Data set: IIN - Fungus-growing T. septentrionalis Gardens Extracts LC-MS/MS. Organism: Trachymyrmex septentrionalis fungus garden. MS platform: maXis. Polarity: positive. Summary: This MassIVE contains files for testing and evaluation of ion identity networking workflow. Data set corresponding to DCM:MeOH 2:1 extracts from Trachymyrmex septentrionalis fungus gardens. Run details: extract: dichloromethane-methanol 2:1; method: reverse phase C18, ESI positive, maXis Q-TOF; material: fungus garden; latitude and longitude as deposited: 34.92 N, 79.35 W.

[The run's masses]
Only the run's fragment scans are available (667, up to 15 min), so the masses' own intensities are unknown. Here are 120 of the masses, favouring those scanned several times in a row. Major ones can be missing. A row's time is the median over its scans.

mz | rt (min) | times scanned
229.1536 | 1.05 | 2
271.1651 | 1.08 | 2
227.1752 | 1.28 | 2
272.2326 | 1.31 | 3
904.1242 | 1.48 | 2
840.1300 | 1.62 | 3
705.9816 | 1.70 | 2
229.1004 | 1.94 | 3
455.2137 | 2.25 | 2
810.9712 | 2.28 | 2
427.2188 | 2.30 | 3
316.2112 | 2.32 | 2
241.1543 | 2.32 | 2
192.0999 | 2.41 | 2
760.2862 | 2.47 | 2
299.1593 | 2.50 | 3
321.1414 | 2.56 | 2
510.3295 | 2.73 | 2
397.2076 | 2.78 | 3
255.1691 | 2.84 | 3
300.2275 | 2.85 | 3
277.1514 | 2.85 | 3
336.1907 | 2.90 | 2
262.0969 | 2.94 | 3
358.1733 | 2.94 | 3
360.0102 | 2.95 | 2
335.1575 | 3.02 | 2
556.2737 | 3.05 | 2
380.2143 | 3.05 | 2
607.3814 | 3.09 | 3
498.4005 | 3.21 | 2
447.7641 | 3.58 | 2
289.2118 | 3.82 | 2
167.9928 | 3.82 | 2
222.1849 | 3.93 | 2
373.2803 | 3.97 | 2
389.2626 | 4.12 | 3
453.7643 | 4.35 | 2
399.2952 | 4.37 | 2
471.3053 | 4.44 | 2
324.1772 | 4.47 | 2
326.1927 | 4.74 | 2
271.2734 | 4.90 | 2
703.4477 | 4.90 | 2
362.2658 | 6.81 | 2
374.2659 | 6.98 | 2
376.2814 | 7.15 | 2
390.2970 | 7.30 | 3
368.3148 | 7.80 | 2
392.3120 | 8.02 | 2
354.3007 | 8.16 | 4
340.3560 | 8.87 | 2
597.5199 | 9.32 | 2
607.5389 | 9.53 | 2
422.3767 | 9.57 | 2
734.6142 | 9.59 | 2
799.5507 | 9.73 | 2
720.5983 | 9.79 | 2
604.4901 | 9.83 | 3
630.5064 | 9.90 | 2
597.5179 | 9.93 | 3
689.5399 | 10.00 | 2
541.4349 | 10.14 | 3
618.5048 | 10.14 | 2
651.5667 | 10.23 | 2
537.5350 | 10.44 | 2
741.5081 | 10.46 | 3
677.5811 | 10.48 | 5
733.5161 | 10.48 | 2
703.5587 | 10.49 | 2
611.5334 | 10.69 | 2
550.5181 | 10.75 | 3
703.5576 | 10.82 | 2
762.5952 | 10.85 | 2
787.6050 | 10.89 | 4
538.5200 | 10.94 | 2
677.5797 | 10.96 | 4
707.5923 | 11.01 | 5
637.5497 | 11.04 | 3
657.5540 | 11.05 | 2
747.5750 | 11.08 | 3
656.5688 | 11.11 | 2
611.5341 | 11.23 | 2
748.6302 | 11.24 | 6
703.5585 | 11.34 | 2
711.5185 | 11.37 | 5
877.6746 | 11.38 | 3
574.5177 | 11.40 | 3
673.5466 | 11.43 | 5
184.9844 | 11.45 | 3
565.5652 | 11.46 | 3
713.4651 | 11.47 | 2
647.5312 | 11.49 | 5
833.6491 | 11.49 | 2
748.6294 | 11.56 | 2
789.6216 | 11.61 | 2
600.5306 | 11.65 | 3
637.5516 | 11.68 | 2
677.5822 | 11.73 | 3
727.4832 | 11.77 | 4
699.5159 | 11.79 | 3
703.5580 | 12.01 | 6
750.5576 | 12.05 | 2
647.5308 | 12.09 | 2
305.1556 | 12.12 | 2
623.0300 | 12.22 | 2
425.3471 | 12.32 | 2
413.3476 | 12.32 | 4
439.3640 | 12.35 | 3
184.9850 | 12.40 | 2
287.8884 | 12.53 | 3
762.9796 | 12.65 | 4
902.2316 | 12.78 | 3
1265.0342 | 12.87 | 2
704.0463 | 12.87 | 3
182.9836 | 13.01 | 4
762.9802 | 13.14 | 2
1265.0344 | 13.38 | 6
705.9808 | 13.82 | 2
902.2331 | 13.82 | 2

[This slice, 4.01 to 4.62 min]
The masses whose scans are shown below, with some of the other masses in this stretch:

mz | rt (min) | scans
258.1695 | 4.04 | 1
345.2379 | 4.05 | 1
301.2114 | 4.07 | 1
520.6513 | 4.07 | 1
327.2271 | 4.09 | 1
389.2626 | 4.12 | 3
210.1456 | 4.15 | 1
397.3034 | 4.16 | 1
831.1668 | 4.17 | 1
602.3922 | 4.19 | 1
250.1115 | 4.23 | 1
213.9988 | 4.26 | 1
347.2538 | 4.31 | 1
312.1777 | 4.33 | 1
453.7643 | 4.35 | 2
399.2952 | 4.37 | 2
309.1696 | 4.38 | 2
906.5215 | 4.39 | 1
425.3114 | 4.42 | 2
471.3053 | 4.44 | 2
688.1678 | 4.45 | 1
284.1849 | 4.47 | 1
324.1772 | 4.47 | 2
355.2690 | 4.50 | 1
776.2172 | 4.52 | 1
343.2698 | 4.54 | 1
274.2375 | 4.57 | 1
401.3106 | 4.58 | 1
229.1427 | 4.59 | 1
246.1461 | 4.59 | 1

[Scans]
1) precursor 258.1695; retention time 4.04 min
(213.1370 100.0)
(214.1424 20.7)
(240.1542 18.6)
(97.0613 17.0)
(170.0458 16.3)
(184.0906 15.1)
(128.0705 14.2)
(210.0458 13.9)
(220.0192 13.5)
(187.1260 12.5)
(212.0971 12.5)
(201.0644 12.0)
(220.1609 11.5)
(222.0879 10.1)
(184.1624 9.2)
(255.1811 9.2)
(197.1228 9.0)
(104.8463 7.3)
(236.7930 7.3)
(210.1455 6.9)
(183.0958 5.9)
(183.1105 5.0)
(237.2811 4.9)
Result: Best ion formula, uncertain: C13H24NO4+. Much of the strong signal is not assigned to this ion.

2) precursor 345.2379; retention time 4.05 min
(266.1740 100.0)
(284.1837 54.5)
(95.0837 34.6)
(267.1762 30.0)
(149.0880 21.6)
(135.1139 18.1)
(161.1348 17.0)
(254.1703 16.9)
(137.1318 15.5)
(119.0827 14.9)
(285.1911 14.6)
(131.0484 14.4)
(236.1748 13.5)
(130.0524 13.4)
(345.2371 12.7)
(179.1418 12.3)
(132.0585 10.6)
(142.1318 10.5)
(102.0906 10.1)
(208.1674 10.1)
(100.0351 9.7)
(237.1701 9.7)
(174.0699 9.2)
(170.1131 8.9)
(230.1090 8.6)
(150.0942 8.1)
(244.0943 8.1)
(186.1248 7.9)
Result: No confident formula. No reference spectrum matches.

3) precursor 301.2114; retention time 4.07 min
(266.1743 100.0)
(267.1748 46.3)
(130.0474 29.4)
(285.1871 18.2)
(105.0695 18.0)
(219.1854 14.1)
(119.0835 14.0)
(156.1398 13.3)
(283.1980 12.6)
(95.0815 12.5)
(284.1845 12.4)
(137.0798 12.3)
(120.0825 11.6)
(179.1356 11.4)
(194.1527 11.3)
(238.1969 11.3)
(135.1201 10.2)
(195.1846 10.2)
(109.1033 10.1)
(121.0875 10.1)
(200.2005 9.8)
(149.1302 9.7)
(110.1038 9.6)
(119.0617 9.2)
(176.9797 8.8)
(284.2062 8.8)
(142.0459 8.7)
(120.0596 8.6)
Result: Best ion formula, uncertain: C15H29N2O4+.

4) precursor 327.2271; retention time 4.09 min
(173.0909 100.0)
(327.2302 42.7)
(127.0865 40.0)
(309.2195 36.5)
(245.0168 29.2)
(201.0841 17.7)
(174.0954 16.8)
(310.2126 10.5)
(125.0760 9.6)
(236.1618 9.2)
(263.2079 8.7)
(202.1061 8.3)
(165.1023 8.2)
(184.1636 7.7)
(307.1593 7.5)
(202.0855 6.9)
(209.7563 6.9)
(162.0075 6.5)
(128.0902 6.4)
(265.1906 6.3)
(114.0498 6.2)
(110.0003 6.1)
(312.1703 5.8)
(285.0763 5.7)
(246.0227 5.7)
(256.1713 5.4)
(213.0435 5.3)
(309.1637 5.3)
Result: Best ion formula, uncertain: C17H31N2O4+.
Annotated peaks: 127.0865 C6H11N2O+; 165.1023 C9H13N2O+ (loss of C8H18O3); 173.0909 C7H13N2O3+ (loss of C10H18O); 202.1061 C9H16NO4+ (loss of C8H15N); 256.1713 C17H22NO+; 265.1906 C15H25N2O2+ (loss of C2H6O2); 309.2195 C17H29N2O3+ (loss of H2O); 327.2302 precursor

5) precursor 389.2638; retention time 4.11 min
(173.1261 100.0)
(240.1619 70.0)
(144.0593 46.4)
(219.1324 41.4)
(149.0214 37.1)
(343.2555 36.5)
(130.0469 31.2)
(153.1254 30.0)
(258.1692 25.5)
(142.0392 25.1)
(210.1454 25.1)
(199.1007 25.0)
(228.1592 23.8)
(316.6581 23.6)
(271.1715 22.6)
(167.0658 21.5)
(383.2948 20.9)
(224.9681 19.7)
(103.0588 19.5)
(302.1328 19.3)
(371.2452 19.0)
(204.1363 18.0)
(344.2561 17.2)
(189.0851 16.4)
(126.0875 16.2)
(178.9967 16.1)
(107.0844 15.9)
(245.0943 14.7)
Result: Best ion formula, uncertain: C19H37N2O6+. Much of the strong signal is not assigned to this ion.

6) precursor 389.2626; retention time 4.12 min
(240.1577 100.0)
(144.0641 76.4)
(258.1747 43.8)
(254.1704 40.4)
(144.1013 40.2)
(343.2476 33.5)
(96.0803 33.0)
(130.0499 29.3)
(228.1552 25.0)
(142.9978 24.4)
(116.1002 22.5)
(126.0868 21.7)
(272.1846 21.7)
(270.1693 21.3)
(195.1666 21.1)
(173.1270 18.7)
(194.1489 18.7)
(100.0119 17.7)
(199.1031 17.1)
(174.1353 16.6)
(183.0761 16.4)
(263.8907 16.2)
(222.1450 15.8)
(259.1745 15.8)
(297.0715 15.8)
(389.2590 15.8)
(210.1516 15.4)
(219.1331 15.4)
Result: Fragments with one fitting formula: 142.9978 C5H3O5+, 130.0499 C5H8NO3+. No confident formula. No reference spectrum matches.

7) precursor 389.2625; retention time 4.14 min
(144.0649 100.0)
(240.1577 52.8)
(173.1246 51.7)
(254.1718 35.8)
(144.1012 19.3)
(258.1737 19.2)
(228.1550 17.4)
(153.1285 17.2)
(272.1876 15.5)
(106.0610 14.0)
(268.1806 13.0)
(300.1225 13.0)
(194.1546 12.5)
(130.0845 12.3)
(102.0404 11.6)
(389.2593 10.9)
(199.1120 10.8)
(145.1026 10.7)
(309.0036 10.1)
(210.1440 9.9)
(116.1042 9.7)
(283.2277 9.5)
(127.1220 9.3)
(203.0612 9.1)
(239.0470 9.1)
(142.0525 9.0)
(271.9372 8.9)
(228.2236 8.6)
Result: Fragments with one fitting formula: 153.1285 C10H17O+, 127.1220 C7H15N2+. No confident formula. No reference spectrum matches.

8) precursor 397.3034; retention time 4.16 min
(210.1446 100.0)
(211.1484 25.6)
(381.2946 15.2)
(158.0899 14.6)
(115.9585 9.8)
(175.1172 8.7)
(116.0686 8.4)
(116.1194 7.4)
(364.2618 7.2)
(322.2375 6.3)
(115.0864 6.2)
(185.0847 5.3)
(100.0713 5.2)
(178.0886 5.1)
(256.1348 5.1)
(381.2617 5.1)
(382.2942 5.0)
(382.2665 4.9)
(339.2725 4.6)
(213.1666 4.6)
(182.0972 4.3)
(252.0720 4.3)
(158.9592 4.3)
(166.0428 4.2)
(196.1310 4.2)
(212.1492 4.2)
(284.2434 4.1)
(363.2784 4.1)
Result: Fragments with one fitting formula: 116.1194 C5H14N3+, 115.0864 C5H11N2O+. No confident formula. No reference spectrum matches.

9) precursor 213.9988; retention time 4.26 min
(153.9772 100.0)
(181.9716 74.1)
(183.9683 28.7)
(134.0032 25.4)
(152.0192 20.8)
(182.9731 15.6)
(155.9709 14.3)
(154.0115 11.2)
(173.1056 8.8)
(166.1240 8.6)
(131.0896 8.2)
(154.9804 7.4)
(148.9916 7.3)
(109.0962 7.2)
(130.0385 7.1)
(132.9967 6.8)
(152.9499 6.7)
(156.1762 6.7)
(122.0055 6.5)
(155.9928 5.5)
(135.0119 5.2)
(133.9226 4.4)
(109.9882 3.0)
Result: Reads as inorganic or metal-containing ion. A better scan would help confirm this.

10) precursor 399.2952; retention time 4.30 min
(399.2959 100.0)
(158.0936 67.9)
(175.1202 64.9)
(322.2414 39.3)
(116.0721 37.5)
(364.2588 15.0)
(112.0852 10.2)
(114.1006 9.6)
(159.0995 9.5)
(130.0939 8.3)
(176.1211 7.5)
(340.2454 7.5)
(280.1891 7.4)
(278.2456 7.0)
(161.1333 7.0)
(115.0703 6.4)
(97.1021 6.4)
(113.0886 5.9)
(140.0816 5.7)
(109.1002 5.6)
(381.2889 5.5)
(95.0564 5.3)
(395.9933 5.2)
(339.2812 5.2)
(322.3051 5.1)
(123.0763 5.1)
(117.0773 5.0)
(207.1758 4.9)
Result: Best ion formula, uncertain: C20H39N4O4+. A better scan would help confirm this.
Annotated peaks: 97.1021 C7H13+; 109.1002 C8H13+; 123.0763 C3H11N2O3+; 140.0816 C6H10N3O+; 161.1333 C12H17+; 207.1758 C14H23O+ (loss of C6H16N4O3); 340.2454 C19H34NO4+ (loss of CH5N3); 364.2588 C20H34N3O3+ (loss of H2O + NH3); 381.2889 C20H37N4O3+ (loss of H2O); 399.2959 precursor

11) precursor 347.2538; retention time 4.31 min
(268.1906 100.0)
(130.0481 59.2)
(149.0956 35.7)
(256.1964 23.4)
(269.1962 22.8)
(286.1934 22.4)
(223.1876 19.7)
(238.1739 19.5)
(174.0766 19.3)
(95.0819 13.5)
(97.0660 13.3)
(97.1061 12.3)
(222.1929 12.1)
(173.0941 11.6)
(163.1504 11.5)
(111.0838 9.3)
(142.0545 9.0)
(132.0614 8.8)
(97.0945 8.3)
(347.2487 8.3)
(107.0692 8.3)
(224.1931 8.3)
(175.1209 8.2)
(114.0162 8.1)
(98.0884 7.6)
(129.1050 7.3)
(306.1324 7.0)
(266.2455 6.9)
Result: Fragments with one fitting formula: 107.0692 C4H11O3+, 97.0660 C6H9O+. No confident formula. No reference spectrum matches.

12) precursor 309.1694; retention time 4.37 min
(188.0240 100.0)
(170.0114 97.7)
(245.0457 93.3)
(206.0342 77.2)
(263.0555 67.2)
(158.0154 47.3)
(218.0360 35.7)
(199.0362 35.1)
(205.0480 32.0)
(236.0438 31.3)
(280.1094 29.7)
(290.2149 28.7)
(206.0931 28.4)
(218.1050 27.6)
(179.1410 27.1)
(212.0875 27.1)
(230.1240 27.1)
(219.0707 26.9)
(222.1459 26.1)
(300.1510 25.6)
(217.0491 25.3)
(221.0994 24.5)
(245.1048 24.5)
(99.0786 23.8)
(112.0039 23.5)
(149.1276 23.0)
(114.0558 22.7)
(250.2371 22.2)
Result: Losses from the precursor: C3H9NO2 to 218.1050. Fragments with one fitting formula: 149.1276 C6H17N2O2+, 114.0558 C5H8NO2+. No confident formula. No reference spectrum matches.

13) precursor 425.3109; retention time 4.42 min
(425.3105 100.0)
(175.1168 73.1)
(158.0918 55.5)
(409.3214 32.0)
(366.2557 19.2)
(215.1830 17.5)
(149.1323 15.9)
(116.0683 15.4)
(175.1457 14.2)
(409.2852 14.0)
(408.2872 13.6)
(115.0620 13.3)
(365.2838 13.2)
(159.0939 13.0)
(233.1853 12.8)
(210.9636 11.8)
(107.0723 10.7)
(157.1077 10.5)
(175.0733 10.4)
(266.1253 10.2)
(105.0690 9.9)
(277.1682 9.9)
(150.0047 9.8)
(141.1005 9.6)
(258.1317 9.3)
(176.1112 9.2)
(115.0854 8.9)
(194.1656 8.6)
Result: Best ion formula, uncertain: C22H41N4O4+. A better scan would help confirm this.
Annotated peaks: 105.0690 C8H9+; 115.0854 C5H11N2O+; 149.1323 C11H17+; 157.1077 C6H13N4O+; 158.0918 C6H12N3O2+; 194.1656 C11H20N3+; 233.1853 C11H25N2O3+ (loss of C11H16N2O); 408.2872 C22H38N3O4+ (loss of NH3); 425.3105 precursor

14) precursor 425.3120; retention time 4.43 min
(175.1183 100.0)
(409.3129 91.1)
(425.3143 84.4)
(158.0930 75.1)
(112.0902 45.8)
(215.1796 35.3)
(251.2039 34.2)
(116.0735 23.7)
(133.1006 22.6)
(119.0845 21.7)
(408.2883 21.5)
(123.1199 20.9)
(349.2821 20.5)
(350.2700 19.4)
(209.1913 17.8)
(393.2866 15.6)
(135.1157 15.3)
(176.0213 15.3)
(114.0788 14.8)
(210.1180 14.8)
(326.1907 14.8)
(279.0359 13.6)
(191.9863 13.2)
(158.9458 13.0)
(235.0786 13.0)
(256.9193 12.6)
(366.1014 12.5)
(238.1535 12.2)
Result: Best ion formula, uncertain: C22H41N4O4+.

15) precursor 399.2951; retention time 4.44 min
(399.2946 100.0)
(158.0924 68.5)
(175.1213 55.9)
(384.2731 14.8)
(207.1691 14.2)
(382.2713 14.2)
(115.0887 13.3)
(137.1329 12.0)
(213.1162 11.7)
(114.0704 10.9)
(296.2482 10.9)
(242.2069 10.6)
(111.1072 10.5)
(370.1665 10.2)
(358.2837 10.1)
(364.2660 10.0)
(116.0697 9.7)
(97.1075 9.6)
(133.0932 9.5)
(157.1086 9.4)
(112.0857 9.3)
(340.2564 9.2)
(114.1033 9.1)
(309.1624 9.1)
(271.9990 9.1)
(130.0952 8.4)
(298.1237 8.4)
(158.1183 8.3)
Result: Best ion formula, uncertain: C20H39N4O4+.
Annotated peaks: 112.0857 C5H10N3+; 114.1033 C5H12N3+; 116.0697 C5H10NO2+; 137.1329 C10H17+; 157.1086 C6H13N4O+; 158.0924 C6H12N3O2+; 158.1183 C8H16NO2+; 207.1691 C9H23N2O3+ (loss of C11H16N2O); 340.2564 C18H34N3O3+ (loss of C2H5NO); 382.2713 C20H36N3O4+ (loss of NH3); 399.2946 precursor

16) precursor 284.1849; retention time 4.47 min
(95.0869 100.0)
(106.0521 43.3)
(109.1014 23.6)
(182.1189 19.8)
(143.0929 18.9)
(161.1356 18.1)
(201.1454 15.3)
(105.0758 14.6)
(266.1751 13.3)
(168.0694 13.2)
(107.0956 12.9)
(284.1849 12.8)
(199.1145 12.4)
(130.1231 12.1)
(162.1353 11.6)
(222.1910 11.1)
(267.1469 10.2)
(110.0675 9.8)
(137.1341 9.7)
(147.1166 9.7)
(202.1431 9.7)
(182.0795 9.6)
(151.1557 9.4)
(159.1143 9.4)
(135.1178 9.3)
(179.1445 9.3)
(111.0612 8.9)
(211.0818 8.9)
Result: The ion is C15H26NO4+.

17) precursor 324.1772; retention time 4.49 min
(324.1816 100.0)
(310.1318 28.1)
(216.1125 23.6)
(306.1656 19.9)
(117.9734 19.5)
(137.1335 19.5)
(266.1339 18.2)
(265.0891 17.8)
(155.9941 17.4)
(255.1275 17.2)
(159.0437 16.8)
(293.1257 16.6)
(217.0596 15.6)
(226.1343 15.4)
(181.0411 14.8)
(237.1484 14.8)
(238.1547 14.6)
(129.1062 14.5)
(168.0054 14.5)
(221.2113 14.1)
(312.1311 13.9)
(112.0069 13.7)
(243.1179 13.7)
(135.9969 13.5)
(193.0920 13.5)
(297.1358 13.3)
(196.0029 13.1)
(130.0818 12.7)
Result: Losses from the precursor: H2O to 306.1656. Fragments with one fitting formula: 137.1335 C10H17+. No confident formula. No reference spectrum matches.

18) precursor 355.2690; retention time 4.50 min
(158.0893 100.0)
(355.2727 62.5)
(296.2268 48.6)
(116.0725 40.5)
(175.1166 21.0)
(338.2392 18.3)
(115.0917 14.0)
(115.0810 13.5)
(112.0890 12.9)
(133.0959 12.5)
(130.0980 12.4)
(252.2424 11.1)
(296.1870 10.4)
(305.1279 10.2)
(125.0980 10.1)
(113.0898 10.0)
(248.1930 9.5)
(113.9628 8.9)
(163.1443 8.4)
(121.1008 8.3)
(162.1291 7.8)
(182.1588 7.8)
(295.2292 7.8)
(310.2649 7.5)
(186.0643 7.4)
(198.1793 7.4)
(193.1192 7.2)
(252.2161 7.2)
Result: C18H35N4O3+; most likely C18H34N4O3 as [M+H]+. No structure assigned. Much of the strong signal is not assigned to this ion.

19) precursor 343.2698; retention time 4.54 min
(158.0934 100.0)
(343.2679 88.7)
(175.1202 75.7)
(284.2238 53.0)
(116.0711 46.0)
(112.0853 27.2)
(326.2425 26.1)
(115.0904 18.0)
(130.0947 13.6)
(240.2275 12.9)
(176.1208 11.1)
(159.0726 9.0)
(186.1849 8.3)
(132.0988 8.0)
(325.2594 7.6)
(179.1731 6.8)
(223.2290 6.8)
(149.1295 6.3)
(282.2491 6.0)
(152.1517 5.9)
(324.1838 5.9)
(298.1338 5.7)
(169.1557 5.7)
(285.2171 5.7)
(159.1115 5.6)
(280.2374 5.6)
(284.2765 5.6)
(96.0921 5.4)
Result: C17H34N4O3, [M+H]+: Arg-C11:0 or an isomer (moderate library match). CCCCCCCCCCC(=O)NC(CCCN=C(N)N)C(=O)O Branching and double-bond position are not determined by this spectrum.
Annotated peaks: 116.0711 C5H10NO2+; 186.1849 C11H24NO+ (loss of C6H11N3O2); 280.2374 C16H30N3O+ (loss of CH5NO2); 284.2238 C16H30NO3+ (loss of CH5N3); 325.2594 C17H33N4O2+ (loss of H2O); 326.2425 C17H32N3O3+ (loss of NH3); 343.2679 precursor

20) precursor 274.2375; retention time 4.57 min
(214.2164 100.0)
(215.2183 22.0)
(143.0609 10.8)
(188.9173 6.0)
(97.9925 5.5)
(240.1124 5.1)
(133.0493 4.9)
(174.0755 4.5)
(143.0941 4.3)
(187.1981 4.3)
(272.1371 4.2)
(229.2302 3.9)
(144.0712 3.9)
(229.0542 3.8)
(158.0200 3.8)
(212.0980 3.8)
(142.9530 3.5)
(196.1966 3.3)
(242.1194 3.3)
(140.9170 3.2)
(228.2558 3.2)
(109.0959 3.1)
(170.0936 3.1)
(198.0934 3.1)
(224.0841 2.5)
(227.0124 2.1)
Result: C15H32NO3+; most likely C15H31NO3 as [M+H]+. No structure assigned.
Annotated peaks: 214.2164 C13H28NO+ (loss of C2H4O2)

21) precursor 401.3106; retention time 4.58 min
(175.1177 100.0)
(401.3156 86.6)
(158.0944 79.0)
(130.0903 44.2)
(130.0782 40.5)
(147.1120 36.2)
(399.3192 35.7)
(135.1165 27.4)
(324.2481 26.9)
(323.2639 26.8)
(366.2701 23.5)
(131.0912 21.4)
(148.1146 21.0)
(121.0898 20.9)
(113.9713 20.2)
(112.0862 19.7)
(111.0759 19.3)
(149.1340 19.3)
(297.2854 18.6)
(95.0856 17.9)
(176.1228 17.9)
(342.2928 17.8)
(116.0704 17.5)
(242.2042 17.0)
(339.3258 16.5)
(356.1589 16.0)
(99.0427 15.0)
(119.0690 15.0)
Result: Losses from the precursor: C6H6 to 323.2639. Fragments with one fitting formula: 147.1120 C6H15N2O2+, 135.1165 C10H15+, 119.0690 C5H11O3+, 116.0704 C5H10NO2+, 95.0856 C7H11+. No confident formula. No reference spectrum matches.

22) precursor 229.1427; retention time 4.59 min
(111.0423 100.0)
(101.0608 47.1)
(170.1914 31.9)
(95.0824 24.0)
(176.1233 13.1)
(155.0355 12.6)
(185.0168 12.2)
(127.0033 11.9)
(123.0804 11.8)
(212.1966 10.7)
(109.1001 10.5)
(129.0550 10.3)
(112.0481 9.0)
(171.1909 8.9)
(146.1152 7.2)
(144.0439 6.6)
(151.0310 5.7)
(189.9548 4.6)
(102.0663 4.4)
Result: Best ion formula, uncertain: C12H21O4+. Much of the strong signal is not assigned to this ion.

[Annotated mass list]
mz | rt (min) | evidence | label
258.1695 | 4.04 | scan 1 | tentatively C13H24NO4+ (the spectrum may be mixed)
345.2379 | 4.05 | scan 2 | not assigned
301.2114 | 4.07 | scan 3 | tentatively C15H29N2O4+
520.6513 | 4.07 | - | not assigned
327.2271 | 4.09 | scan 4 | tentatively C17H31N2O4+
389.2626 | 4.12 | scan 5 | tentatively C19H37N2O6+ (the spectrum may be mixed)
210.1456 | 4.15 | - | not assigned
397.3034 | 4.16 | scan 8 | not assigned
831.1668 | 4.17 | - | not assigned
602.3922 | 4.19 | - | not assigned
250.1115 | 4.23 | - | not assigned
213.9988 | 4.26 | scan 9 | probably an inorganic or metal-containing ion
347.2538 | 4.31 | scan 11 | not assigned
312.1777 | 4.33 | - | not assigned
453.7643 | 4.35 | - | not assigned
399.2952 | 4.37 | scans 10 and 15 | tentatively C20H39N4O4+
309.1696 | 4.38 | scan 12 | not assigned
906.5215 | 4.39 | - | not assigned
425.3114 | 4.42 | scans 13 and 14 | tentatively C22H41N4O4+
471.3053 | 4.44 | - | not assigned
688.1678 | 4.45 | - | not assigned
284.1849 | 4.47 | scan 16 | probably C15H26NO4+
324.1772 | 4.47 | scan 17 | not assigned
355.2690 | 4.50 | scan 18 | probably C18H34N4O3 [M+H]+ (the spectrum may be mixed)
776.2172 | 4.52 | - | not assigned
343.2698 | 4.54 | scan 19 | tentatively Arg-C11:0 or an isomer, C17H34N4O3 [M+H]+
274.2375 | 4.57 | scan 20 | probably C15H31NO3 [M+H]+
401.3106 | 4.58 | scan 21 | not assigned
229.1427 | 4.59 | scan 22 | tentatively C12H21O4+ (the spectrum may be mixed)
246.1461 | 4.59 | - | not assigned